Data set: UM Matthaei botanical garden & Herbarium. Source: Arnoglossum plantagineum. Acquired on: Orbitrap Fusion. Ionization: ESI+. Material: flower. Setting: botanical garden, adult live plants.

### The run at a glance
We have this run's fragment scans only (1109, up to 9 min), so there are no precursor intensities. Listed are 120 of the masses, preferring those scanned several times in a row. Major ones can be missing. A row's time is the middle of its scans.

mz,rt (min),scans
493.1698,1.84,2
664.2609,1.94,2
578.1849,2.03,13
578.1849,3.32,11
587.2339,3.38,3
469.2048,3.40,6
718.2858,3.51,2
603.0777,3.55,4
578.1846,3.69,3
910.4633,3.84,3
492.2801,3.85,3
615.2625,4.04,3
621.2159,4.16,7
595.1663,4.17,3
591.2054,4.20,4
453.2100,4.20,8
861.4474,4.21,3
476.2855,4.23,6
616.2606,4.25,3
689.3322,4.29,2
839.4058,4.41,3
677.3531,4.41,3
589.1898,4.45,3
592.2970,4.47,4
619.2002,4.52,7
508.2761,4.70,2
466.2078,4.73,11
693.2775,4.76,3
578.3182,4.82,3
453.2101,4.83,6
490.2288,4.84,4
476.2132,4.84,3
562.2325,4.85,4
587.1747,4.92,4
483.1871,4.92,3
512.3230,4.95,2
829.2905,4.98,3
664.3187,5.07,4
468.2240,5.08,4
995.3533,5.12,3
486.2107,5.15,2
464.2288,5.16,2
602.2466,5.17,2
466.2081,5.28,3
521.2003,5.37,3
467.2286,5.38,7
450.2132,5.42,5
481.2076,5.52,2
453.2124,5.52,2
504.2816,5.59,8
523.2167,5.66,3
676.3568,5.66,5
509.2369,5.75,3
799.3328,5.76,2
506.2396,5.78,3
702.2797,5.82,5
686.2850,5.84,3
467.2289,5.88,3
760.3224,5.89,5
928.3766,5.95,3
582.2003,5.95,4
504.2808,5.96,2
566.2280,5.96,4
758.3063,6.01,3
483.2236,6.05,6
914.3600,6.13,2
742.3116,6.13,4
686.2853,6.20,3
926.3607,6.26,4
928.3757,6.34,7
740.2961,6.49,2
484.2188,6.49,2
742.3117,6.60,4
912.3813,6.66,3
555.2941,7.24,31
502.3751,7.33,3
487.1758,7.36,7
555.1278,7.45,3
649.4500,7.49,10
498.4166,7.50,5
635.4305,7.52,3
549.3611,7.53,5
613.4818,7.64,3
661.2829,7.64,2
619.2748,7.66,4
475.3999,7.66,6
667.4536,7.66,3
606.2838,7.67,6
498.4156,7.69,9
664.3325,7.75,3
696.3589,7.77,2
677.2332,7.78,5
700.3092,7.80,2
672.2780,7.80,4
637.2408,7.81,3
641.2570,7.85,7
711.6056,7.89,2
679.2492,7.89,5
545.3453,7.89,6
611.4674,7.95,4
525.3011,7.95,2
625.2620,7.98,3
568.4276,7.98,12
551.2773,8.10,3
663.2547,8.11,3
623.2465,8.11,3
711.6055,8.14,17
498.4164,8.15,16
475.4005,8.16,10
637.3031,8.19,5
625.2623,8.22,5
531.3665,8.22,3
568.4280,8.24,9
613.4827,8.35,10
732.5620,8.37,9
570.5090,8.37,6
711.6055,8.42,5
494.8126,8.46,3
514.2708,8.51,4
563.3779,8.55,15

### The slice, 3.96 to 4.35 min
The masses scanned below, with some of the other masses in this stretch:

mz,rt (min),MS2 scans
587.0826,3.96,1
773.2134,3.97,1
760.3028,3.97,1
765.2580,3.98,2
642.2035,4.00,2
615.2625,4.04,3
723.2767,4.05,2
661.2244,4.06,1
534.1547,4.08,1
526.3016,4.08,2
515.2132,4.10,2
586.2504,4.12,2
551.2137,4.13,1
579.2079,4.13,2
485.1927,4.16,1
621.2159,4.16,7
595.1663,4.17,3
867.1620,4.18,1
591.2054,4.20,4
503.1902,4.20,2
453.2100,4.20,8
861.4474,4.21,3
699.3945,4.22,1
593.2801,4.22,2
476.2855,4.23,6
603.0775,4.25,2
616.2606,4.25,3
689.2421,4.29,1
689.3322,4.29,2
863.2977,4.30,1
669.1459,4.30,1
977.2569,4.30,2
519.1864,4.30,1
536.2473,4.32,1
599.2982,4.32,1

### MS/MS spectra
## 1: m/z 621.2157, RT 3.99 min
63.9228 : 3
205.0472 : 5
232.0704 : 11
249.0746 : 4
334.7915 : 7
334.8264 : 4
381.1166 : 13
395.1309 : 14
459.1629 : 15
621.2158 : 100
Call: C28H38NaO14+; most likely C28H38O14 as [M+Na]+. No structure assigned. (p = 0.97). Class: Lignan glycosides.
Structure candidates for C28H38O14 [M+Na]+, most likely first:
COc1cc(C=CCO)cc(OC)c1OC(CO)C(O)c1cc(OC)c(OC2OC(CO)C(O)C(O)C2O)c(OC)c1, p=44%
COc1cc(C(O)C(COC2OC(CO)C(O)C(O)C2O)Oc2c(OC)cc(CC=CO)cc2OC)cc(OC)c1O, p=4%
COc1cc(OC(CO)C(O)c2cc(OC)c(OC3OC(CO)C(O)C(O)C3O)c(OC)c2)c(OC)cc1C=CCO, p=4%
other, p=48%
Assigned peaks:
205.0472: C9H10NaO4+
232.0704: C11H13NaO4+•
249.0746: C11H14NaO5+
395.1309: C17H24NaO9+
459.1629: C22H28NaO9+ (C6H10O5 lost)
621.2158: precursor

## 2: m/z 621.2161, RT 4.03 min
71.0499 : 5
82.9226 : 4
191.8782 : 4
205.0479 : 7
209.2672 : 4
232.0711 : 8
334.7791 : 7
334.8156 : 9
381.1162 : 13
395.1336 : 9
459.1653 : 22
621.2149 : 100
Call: C28H38NaO14+; most likely C28H38O14 as [M+Na]+. No structure assigned. (p = 0.93). Class: Lignan glycosides.
Structure candidates for C28H38O14 [M+Na]+, most likely first:
COc1cc(C=CCO)cc(OC)c1OC(CO)C(O)c1cc(OC)c(OC2OC(CO)C(O)C(O)C2O)c(OC)c1, p=44%
COc1cc(C(O)C(COC2OC(CO)C(O)C(O)C2O)Oc2c(OC)cc(CC=CO)cc2OC)cc(OC)c1O, p=4%
COc1cc(OC(CO)C(O)c2cc(OC)c(OC3OC(CO)C(O)C(O)C3O)c(OC)c2)c(OC)cc1C=CCO, p=4%
other, p=48%
Assigned peaks:
71.0499: C4H7O+
205.0479: C9H10NaO4+
232.0711: C11H13NaO4+•
381.1162: C16H22NaO9+
621.2149: precursor

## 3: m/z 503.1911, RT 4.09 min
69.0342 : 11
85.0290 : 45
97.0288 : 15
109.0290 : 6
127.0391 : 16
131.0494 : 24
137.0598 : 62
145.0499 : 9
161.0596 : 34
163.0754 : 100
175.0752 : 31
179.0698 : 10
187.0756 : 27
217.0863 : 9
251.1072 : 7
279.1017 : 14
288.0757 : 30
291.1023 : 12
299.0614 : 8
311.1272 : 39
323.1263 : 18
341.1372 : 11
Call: Composition C26H31O10+; not identified further. (p = 0.99).
Assigned peaks:
69.0342: C4H5O+
85.0290: C4H5O2+
97.0288: C5H5O2+
109.0290: C6H5O2+
127.0391: C6H7O3+
131.0494: C9H7O+
137.0598: C8H9O2+
145.0499: C6H9O4+
161.0596: C10H9O2+
163.0754: C10H11O2+
175.0752: C11H11O2+
179.0698: C10H11O3+
187.0756: C12H11O2+
217.0863: C13H13O3+
251.1072: C17H15O2+
279.1017: C18H15O3+
291.1023: C19H15O3+
311.1272: C19H19O4+ (C7H12O6 lost)
341.1372: C20H21O5+ (C6H10O5 lost)

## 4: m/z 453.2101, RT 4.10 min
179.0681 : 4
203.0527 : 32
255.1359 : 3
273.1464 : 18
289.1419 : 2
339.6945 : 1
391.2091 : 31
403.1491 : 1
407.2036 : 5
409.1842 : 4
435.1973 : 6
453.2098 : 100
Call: Composition C21H34NaO9+; not identified further. May be an in-source fragment. (p = 0.99).
Assigned peaks:
179.0681: C8H12NaO3+
203.0527: C6H12NaO6+
255.1359: C15H20NaO2+ (C6H14O7 lost)
273.1464: C15H22NaO3+ (C6H12O6 lost)
289.1419: C15H22NaO4+ (C6H12O5 lost)
391.2091: C20H32NaO6+ (CH2O3 lost)
407.2036: C20H32NaO7+ (CH2O2 lost)
435.1973: C21H32NaO8+ (H2O lost)
453.2098: precursor

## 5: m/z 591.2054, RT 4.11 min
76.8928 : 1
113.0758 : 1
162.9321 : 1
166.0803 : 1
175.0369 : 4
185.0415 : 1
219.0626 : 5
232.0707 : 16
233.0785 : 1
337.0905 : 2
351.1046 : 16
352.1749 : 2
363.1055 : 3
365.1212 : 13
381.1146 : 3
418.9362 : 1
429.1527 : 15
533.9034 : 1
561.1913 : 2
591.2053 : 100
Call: [M+Na]+ of C27H36O13; a weak lead is Citrusin B, COc1cc(C(O)C(CO)Oc2c(OC)cc(C=CCO)cc2OC)ccc1OC1OC(CO)C(O)C(O)C1O or something close to it. (p = 0.61). Class: Lignan glycosides.
Assigned peaks:
175.0369: C8H8NaO3+
185.0415: C6H10NaO5+
219.0626: C10H12NaO4+
232.0707: C11H13NaO4+•
233.0785: C11H14NaO4+
351.1046: C15H20NaO8+
363.1055: C16H20NaO8+
365.1212: C16H22NaO8+
381.1146: C16H22NaO9+
429.1527: C21H26NaO8+ (C6H10O5 lost)
591.2053: precursor

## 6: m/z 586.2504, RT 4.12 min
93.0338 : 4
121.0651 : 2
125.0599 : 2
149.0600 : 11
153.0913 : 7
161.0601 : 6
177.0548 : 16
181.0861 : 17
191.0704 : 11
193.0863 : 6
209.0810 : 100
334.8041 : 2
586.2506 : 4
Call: Elutes with scan 5, and the two masses fit one molecule, C27H36O13, as [M+Na]+ there and [M+NH4]+ here. [M+NH4]+ of C27H36O13; a weak lead is Citrusin B, COc1cc(C(O)C(CO)Oc2c(OC)cc(C=CCO)cc2OC)ccc1OC1OC(CO)C(O)C(O)C1O or something close to it. (p = 0.52).
Structure candidates for C27H36O13 [M+NH4]+, most likely first:
Citrusin B, COc1cc(C(O)C(CO)Oc2c(OC)cc(C=CCO)cc2OC)ccc1OC1OC(CO)C(O)C(O)C1O, p=30%
Guaiacylglycerol beta-sinapyl ether 7-O-glucoside, COc1cc(C(OC2OC(CO)C(O)C(O)C2O)C(CO)Oc2c(OC)cc(C=CCO)cc2OC)ccc1O, p=11%
COc1cc(C(O)C(CO)Oc2c(OC)cc(C=CCOC3OC(CO)C(O)C(O)C3O)cc2OC)ccc1O, p=3%
other, p=56%
Assigned peaks:
93.0338: C6H5O+
149.0600: C9H9O2+
153.0913: C9H13O2+
161.0601: C10H9O2+
177.0548: C10H9O3+
181.0861: C10H13O3+
191.0704: C11H11O3+
193.0863: C11H13O3+
209.0810: C11H13O4+
586.2506: precursor

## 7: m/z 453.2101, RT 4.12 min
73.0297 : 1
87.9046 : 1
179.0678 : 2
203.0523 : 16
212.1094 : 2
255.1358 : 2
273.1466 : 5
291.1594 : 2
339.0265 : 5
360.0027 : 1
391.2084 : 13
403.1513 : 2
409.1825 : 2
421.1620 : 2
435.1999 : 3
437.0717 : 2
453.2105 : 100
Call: Composition C21H34NaO9+; not identified further. May be an in-source fragment. (p = 0.99).
Assigned peaks:
179.0678: C8H12NaO3+
203.0523: C6H12NaO6+
255.1358: C15H20NaO2+ (C6H14O7 lost)
273.1466: C15H22NaO3+ (C6H12O6 lost)
291.1594: C17H23O4+
391.2084: C20H32NaO6+ (CH2O3 lost)
409.1825: C19H30NaO8+ (C2H4O lost)
435.1999: C21H32NaO8+ (H2O lost)
453.2105: precursor

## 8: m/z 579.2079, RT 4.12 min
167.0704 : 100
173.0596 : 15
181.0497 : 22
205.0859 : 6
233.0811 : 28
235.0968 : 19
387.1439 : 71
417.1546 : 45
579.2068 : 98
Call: Composition C28H35O13+; not identified further. (p = 1.00). Class: Lignan glycosides.
Assigned peaks:
167.0704: C9H11O3+
173.0596: C11H9O2+
181.0497: C9H9O4+
205.0859: C12H13O3+
233.0811: C13H13O4+
235.0968: C13H15O4+
387.1439: C21H23O7+ (C7H12O6 lost)
417.1546: C22H25O8+ (C6H10O5 lost)
579.2068: precursor

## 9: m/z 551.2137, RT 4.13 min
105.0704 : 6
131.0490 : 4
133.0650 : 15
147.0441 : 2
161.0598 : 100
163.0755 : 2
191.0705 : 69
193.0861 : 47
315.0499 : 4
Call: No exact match. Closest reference: a known compound, COc1ccc(C(OC2OC(CO)C(O)C(O)C2O)C(CO)Oc2ccc(C=CCO)cc2OC)cc1O ([M+H-H2O]+ 521.2017), shifted by +30.0106 (+CH2O). Ion formula C27H35O12+. The formula is firmer than the structure.
Assigned peaks:
105.0704: C8H9+
131.0490: C9H7O+
133.0650: C9H9O+
147.0441: C9H7O2+
161.0598: C10H9O2+
163.0755: C10H11O2+
191.0705: C11H11O3+
193.0861: C11H13O3+

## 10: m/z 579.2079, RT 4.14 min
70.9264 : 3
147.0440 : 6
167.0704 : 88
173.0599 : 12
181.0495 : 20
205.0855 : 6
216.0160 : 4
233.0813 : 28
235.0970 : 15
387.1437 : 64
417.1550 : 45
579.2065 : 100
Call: Composition C28H35O13+; not identified further. (p = 1.00). Class: Lignan glycosides.
Assigned peaks:
147.0440: C9H7O2+
167.0704: C9H11O3+
173.0599: C11H9O2+
181.0495: C9H9O4+
205.0855: C12H13O3+
233.0813: C13H13O4+
235.0970: C13H15O4+
387.1437: C21H23O7+ (C7H12O6 lost)
417.1550: C22H25O8+ (C6H10O5 lost)
579.2065: precursor

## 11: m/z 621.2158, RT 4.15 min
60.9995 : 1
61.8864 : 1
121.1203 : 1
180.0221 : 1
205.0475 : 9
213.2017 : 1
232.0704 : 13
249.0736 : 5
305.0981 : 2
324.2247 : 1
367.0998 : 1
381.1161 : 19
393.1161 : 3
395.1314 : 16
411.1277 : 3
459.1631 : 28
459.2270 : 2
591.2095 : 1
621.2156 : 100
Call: C28H38NaO14+; most likely C28H38O14 as [M+Na]+. No structure assigned. (p = 0.99). Class: Lignan glycosides.
Structure candidates for C28H38O14 [M+Na]+, most likely first:
COc1cc(C=CCO)cc(OC)c1OC(CO)C(O)c1cc(OC)c(OC2OC(CO)C(O)C(O)C2O)c(OC)c1, p=44%
COc1cc(C(O)C(COC2OC(CO)C(O)C(O)C2O)Oc2c(OC)cc(CC=CO)cc2OC)cc(OC)c1O, p=4%
COc1cc(OC(CO)C(O)c2cc(OC)c(OC3OC(CO)C(O)C(O)C3O)c(OC)c2)c(OC)cc1C=CCO, p=4%
other, p=48%
Assigned peaks:
205.0475: C9H10NaO4+
232.0704: C11H13NaO4+•
249.0736: C11H14NaO5+
381.1161: C16H22NaO9+
393.1161: C17H22NaO9+
395.1314: C17H24NaO9+
459.1631: C22H28NaO9+ (C6H10O5 lost)
621.2156: precursor

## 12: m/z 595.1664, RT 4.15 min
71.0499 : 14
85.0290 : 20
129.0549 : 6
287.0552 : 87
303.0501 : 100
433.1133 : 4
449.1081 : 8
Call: [M+H]+, C27H30O15, c1(-c2oc3cc(OC4OC(C)C(O)C(O)C4O)cc(O)c3c(=O)c2OC2OC(C)C(O)C(O)C2O)ccc(O)c(O)c1, Quercetin-3,7-O-alpha-L-dirhamnopyranoside [level 2] Stereochemistry is not determined. Belongs to Flavonoids.
Assigned peaks:
71.0499: C4H7O+
85.0290: C4H5O2+
129.0549: C6H9O3+
287.0552: C15H11O6+
303.0501: C15H11O7+
433.1133: C21H21O10+ (C6H10O5 lost)
449.1081: C21H21O11+ (C6H10O4 lost)

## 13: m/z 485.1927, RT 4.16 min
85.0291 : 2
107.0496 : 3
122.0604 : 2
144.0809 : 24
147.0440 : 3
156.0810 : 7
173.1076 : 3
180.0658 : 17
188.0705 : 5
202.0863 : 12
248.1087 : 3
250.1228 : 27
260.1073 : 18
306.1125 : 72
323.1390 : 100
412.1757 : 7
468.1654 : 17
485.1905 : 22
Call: C25H29N2O8+; most likely C25H28N2O8 as [M+H]+. No structure assigned. (p = 0.99).
Assigned peaks:
144.0809: C10H10N+
156.0810: C11H10N+
180.0658: C9H10NO3+
188.0705: C11H10NO2+
202.0863: C12H12NO2+
250.1228: C17H16NO+
260.1073: C18H14NO+
306.1125: C19H16NO3+ (C6H13NO5 lost)
323.1390: C19H19N2O3+ (C6H10O5 lost)
412.1757: C23H26NO6+ (C2H3NO2 lost)
468.1654: C25H26NO8+ (NH3 lost)
485.1905: precursor

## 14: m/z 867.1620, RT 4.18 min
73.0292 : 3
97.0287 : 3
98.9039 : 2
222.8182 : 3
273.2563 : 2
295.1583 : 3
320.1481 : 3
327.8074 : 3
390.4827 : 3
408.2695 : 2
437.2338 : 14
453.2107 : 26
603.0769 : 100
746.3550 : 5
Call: Tentative composition C38H36NaO22+. Another ion of the same compound would help confirm this. (p = 0.65)

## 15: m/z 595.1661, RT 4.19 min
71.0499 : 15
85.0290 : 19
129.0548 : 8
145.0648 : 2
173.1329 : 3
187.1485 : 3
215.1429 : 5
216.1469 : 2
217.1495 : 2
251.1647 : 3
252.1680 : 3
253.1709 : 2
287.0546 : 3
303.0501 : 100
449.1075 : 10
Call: [M+H]+, C27H30O15, CC1OC(Oc2cc(O)c3c(=O)c(OC4OC(C)C(O)C(O)C4O)c(-c4ccc(O)c(O)c4)oc3c2)C(O)C(O)C1O, Quercetin-3,7-O-alpha-L-dirhamnopyranoside [level 2] No standard was run, so an isomer is possible. Compound class: Phenylpropanoids and polyketides / Flavonoids.
Assigned peaks:
71.0499: C4H7O+
85.0290: C4H5O2+
129.0548: C6H9O3+
287.0546: C15H11O6+
303.0501: C15H11O7+
449.1075: C21H21O11+ (C6H10O4 lost)

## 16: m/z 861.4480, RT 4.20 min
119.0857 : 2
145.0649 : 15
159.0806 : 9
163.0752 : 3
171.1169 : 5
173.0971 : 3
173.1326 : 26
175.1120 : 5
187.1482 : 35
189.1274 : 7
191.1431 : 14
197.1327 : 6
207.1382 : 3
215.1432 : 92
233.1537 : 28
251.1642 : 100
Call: Composition C42H69O18+; not identified further. (p = 0.94).
Assigned peaks:
145.0649: C10H9O+
159.0806: C11H11O+
171.1169: C13H15+
173.1326: C13H17+
175.1120: C12H15O+
187.1482: C14H19+
189.1274: C13H17O+
191.1431: C13H19O+
197.1327: C15H17+
215.1432: C15H19O+
233.1537: C15H21O2+
251.1642: C15H23O3+

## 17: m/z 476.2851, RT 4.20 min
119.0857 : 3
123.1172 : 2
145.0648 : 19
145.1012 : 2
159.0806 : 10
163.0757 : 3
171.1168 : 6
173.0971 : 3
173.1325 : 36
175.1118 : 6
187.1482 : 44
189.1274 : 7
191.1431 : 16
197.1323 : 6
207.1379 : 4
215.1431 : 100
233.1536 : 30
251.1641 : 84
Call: C23H42NO9+; most likely C23H38O9 as [M+NH4]+. No structure assigned. (p = 0.87).
Assigned peaks:
145.0648: C10H9O+
159.0806: C11H11O+
171.1168: C13H15+
173.1325: C13H17+
175.1118: C12H15O+
187.1482: C14H19+
189.1274: C13H17O+
191.1431: C13H19O+
197.1323: C15H17+
215.1431: C15H19O+
233.1536: C15H21O2+
251.1641: C15H23O3+

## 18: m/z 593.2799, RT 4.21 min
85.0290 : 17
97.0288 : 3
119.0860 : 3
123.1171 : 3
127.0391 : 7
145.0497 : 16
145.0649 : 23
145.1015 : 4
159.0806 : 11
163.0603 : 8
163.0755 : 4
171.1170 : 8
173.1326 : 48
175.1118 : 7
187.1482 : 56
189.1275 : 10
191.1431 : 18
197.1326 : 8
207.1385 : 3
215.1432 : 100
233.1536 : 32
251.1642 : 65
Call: Composition C27H45O14+; not identified further. (p = 0.99).
Assigned peaks:
85.0290: C4H5O2+
127.0391: C6H7O3+
145.0497: C6H9O4+
145.0649: C10H9O+
159.0806: C11H11O+
163.0603: C6H11O5+
163.0755: C10H11O2+
171.1170: C13H15+
173.1326: C13H17+
175.1118: C12H15O+
187.1482: C14H19+
189.1275: C13H17O+
191.1431: C13H19O+
197.1326: C15H17+
215.1432: C15H19O+
233.1536: C15H21O2+
251.1642: C15H23O3+

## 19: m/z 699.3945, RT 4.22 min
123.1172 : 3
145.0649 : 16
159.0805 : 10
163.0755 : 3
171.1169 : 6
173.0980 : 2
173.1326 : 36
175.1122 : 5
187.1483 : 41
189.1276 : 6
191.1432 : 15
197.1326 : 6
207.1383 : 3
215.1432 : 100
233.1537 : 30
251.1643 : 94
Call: Tentative composition C36H59O13+. (p = 0.60).
Assigned peaks:
145.0649: C10H9O+
159.0805: C11H11O+
171.1169: C13H15+
173.1326: C13H17+
175.1122: C12H15O+
187.1483: C14H19+
189.1276: C13H17O+
191.1432: C13H19O+
197.1326: C15H17+
215.1432: C15H19O+
233.1537: C15H21O2+
251.1643: C15H23O3+

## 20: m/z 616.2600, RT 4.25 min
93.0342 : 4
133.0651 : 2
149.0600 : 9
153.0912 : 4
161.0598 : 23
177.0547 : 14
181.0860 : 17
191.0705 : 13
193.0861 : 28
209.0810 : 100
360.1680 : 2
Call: [M+NH4]+ of C28H38O14; a weak lead is COc1cc(C=CCO)cc(OC)c1OC(CO)C(O)c1cc(OC)c(OC2OC(CO)C(O)C(O)C2O)c(OC)c1 or something close to it. (p = 0.52). Class: Lignan glycosides.
Structure candidates for C28H38O14 [M+NH4]+, most likely first:
COc1cc(C=CCO)cc(OC)c1OC(CO)C(O)c1cc(OC)c(OC2OC(CO)C(O)C(O)C2O)c(OC)c1, p=11%
COc1cc(C(O)C(COC2OC(CO)C(O)C(O)C2O)Oc2c(OC)cc(C=CCO)cc2OC)cc(OC)c1O, p=9%
COc1cc(C(O)C(CO)Oc2c(OC)cc(C=CCOC3OC(CO)C(O)C(O)C3O)cc2OC)cc(OC)c1O, p=4%
COc1cc(C(O)C(COC2C(O)OC(CO)C(O)C2O)Oc2c(OC)cc(C=CCO)cc2OC)cc(OC)c1O, p=3%
other, p=73%
Assigned peaks:
149.0600: C9H9O2+
161.0598: C10H9O2+
177.0547: C10H9O3+
181.0860: C10H13O3+
191.0705: C11H11O3+
193.0861: C11H13O3+
209.0810: C11H13O4+

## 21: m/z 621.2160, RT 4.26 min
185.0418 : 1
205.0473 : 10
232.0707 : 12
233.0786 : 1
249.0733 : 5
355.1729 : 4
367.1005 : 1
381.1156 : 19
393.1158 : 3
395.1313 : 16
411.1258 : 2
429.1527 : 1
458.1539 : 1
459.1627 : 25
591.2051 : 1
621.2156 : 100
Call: C28H38NaO14+; most likely C28H38O14 as [M+Na]+. No structure assigned. (p = 0.99). Class: Lignan glycosides.
Structure candidates for C28H38O14 [M+Na]+, most likely first:
COc1cc(C=CCO)cc(OC)c1OC(CO)C(O)c1cc(OC)c(OC2OC(CO)C(O)C(O)C2O)c(OC)c1, p=44%
COc1cc(C(O)C(COC2OC(CO)C(O)C(O)C2O)Oc2c(OC)cc(CC=CO)cc2OC)cc(OC)c1O, p=4%
COc1cc(OC(CO)C(O)c2cc(OC)c(OC3OC(CO)C(O)C(O)C3O)c(OC)c2)c(OC)cc1C=CCO, p=4%
other, p=48%
Assigned peaks:
205.0473: C9H10NaO4+
232.0707: C11H13NaO4+•
249.0733: C11H14NaO5+
355.1729: C16H28NaO7+
367.1005: C15H20NaO9+
381.1156: C16H22NaO9+
393.1158: C17H22NaO9+
395.1313: C17H24NaO9+
411.1258: C17H24NaO10+
459.1627: C22H28NaO9+ (C6H10O5 lost)
591.2051: C27H36NaO13+ (CH2O lost)
621.2156: precursor

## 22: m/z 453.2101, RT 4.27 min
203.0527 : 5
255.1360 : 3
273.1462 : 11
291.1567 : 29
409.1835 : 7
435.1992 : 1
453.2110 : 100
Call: Composition C21H34NaO9+; not identified further. May be an in-source fragment. (p = 1.00).
Assigned peaks:
203.0527: C6H12NaO6+
255.1360: C15H20NaO2+ (C6H14O7 lost)
273.1462: C15H22NaO3+ (C6H12O6 lost)
291.1567: C15H24NaO4+ (C6H10O5 lost)
409.1835: C19H30NaO8+ (C2H4O lost)
453.2110: precursor

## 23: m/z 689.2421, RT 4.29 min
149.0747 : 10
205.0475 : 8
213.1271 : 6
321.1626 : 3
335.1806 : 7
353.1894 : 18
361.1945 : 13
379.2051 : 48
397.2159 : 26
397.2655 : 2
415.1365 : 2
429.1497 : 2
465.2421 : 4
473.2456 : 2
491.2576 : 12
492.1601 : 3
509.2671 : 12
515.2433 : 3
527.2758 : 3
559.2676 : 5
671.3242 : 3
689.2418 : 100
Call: Tentative composition C32H42NaO15+. A better scan would help confirm this. (p = 0.70).
Assigned peaks:
205.0475: C9H10NaO4+
213.1271: C15H17O+
335.1806: C26H23+
379.2051: C26H28NaO+
397.2159: C26H30NaO2+
415.1365: C20H24NaO8+
515.2433: C30H36NaO6+ (C2H6O9 lost)
689.2418: precursor

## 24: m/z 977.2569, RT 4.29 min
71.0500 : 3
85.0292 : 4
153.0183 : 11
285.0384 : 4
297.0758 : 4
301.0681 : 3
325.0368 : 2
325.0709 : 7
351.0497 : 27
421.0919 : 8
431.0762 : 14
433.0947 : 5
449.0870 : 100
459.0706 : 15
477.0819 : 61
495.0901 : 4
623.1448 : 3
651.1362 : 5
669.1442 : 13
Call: Tentative composition C44H49O25+. (p = 0.71).
Assigned peaks:
153.0183: C7H5O4+
325.0709: C18H13O6+
351.0497: C19H11O7+
421.0919: C23H17O8+
431.0762: C24H15O8+
449.0870: C24H17O9+
459.0706: C25H15O9+
477.0819: C25H17O10+
651.1362: C32H27O15+
669.1442: C32H29O16+

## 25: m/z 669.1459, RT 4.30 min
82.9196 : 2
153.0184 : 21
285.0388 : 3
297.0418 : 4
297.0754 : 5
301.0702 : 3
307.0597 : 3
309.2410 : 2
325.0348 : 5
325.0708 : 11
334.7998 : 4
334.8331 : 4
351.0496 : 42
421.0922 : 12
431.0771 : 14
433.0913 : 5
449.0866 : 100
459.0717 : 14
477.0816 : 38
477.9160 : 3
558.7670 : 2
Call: C32H29O16+; most likely C32H28O16 as [M+H]+. No structure assigned. (p = 0.90).
Assigned peaks:
153.0184: C7H5O4+
297.0754: C17H13O5+
325.0348: C17H9O7+
325.0708: C18H13O6+
351.0496: C19H11O7+
421.0922: C23H17O8+
431.0771: C24H15O8+
433.0913: C24H17O8+
449.0866: C24H17O9+
459.0717: C25H15O9+
477.0816: C25H17O10+ (C7H12O6 lost)

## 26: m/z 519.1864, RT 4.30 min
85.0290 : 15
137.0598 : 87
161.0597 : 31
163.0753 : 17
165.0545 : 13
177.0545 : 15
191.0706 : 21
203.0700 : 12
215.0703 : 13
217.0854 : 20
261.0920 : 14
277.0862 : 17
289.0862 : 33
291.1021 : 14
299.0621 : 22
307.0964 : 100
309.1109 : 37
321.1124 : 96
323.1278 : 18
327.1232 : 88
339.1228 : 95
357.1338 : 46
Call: Composition C26H31O11+; not identified further. (p = 0.98).
Assigned peaks:
85.0290: C4H5O2+
137.0598: C8H9O2+
161.0597: C10H9O2+
163.0753: C10H11O2+
165.0545: C9H9O3+
177.0545: C10H9O3+
191.0706: C11H11O3+
203.0700: C12H11O3+
215.0703: C13H11O3+
217.0854: C13H13O3+
261.0920: C18H13O2+
277.0862: C18H13O3+
291.1021: C19H15O3+
299.0621: C9H15O11+
307.0964: C19H15O4+
309.1109: C19H17O4+
321.1124: C20H17O4+ (C6H14O7 lost)
323.1278: C20H19O4+ (C6H12O7 lost)
327.1232: C19H19O5+ (C7H12O6 lost)
339.1228: C20H19O5+ (C6H12O6 lost)
357.1338: C20H21O6+ (C6H10O5 lost)

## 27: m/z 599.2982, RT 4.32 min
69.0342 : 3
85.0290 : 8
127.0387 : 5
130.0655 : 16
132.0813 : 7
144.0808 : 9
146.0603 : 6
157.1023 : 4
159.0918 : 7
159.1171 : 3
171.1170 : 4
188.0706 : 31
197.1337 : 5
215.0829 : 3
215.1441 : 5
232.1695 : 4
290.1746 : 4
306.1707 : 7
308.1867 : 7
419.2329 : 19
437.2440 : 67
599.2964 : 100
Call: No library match. Formula: undetermined. Precursor loses C6H10O5 to 437.2440. Small ions: 171.1170 C13H15+, 159.1171 C12H15+, 159.0918 C10H11N2+, 144.0808 C10H10N+, 132.0813 C9H10N+, 130.0655 C9H8N+, 85.0290 C4H5O2+.

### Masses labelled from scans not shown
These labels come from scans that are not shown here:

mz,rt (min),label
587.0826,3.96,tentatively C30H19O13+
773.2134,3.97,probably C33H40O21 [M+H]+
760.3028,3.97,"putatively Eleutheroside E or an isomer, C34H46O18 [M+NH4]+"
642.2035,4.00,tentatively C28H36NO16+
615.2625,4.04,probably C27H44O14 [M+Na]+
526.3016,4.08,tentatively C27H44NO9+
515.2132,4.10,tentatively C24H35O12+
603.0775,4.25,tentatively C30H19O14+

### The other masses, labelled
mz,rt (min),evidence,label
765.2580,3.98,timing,probably [M+Na]+ of the molecule that gives 760.3028 (putatively Eleutheroside E or an isomer)
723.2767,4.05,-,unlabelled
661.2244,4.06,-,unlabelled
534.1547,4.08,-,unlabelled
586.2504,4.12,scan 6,"tentatively Citrusin B or an isomer, C27H36O13 [M+NH4]+"
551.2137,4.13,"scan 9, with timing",probably [M+H-H2O]+ of the molecule that gives 586.2504 (tentatively Citrusin B or an isomer)
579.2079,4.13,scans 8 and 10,C28H35O13+
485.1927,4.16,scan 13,probably C25H28N2O8 [M+H]+
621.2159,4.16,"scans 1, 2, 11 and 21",probably C28H38O14 [M+Na]+
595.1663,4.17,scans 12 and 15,"putatively Quercetin-3,7-O-alpha-L-dirhamnopyranoside or an isomer, C27H30O15 [M+H]+"
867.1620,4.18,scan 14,tentatively C38H36NaO22+
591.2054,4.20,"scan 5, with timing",probably [M+Na]+ of the molecule that gives 586.2504 (tentatively Citrusin B or an isomer)
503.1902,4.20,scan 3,C26H31O10+
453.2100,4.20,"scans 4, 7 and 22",C21H34NaO9+
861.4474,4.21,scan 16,C42H69O18+
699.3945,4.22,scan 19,tentatively C36H59O13+
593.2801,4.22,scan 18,C27H45O14+
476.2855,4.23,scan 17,probably C23H38O9 [M+NH4]+
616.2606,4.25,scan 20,"tentatively COc1cc(C=CCO)cc(OC)c1OC(CO)C(O)c1cc(OC)c(OC2OC(CO)C(O)C(O)C2O)c(OC)c1 or an isomer, C28H38O14 [M+NH4]+"
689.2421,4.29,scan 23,tentatively C32H42NaO15+
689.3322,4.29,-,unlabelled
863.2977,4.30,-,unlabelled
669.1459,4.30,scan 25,probably C32H28O16 [M+H]+
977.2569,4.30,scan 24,tentatively C44H49O25+
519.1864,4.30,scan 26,C26H31O11+
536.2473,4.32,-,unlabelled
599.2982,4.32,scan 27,unlabelled

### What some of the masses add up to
- At 3.97 min, 2 masses probably come from one molecule, putatively Eleutheroside E or an isomer (C34H46O18): 760.3028 [M+NH4]+ and 765.2580 [M+Na]+.
- At 4.12 min, 3 masses probably come from one molecule, tentatively Citrusin B or an isomer (C27H36O13): 586.2504 [M+NH4]+, 591.2054 [M+Na]+ and 551.2137 [M+H-H2O]+.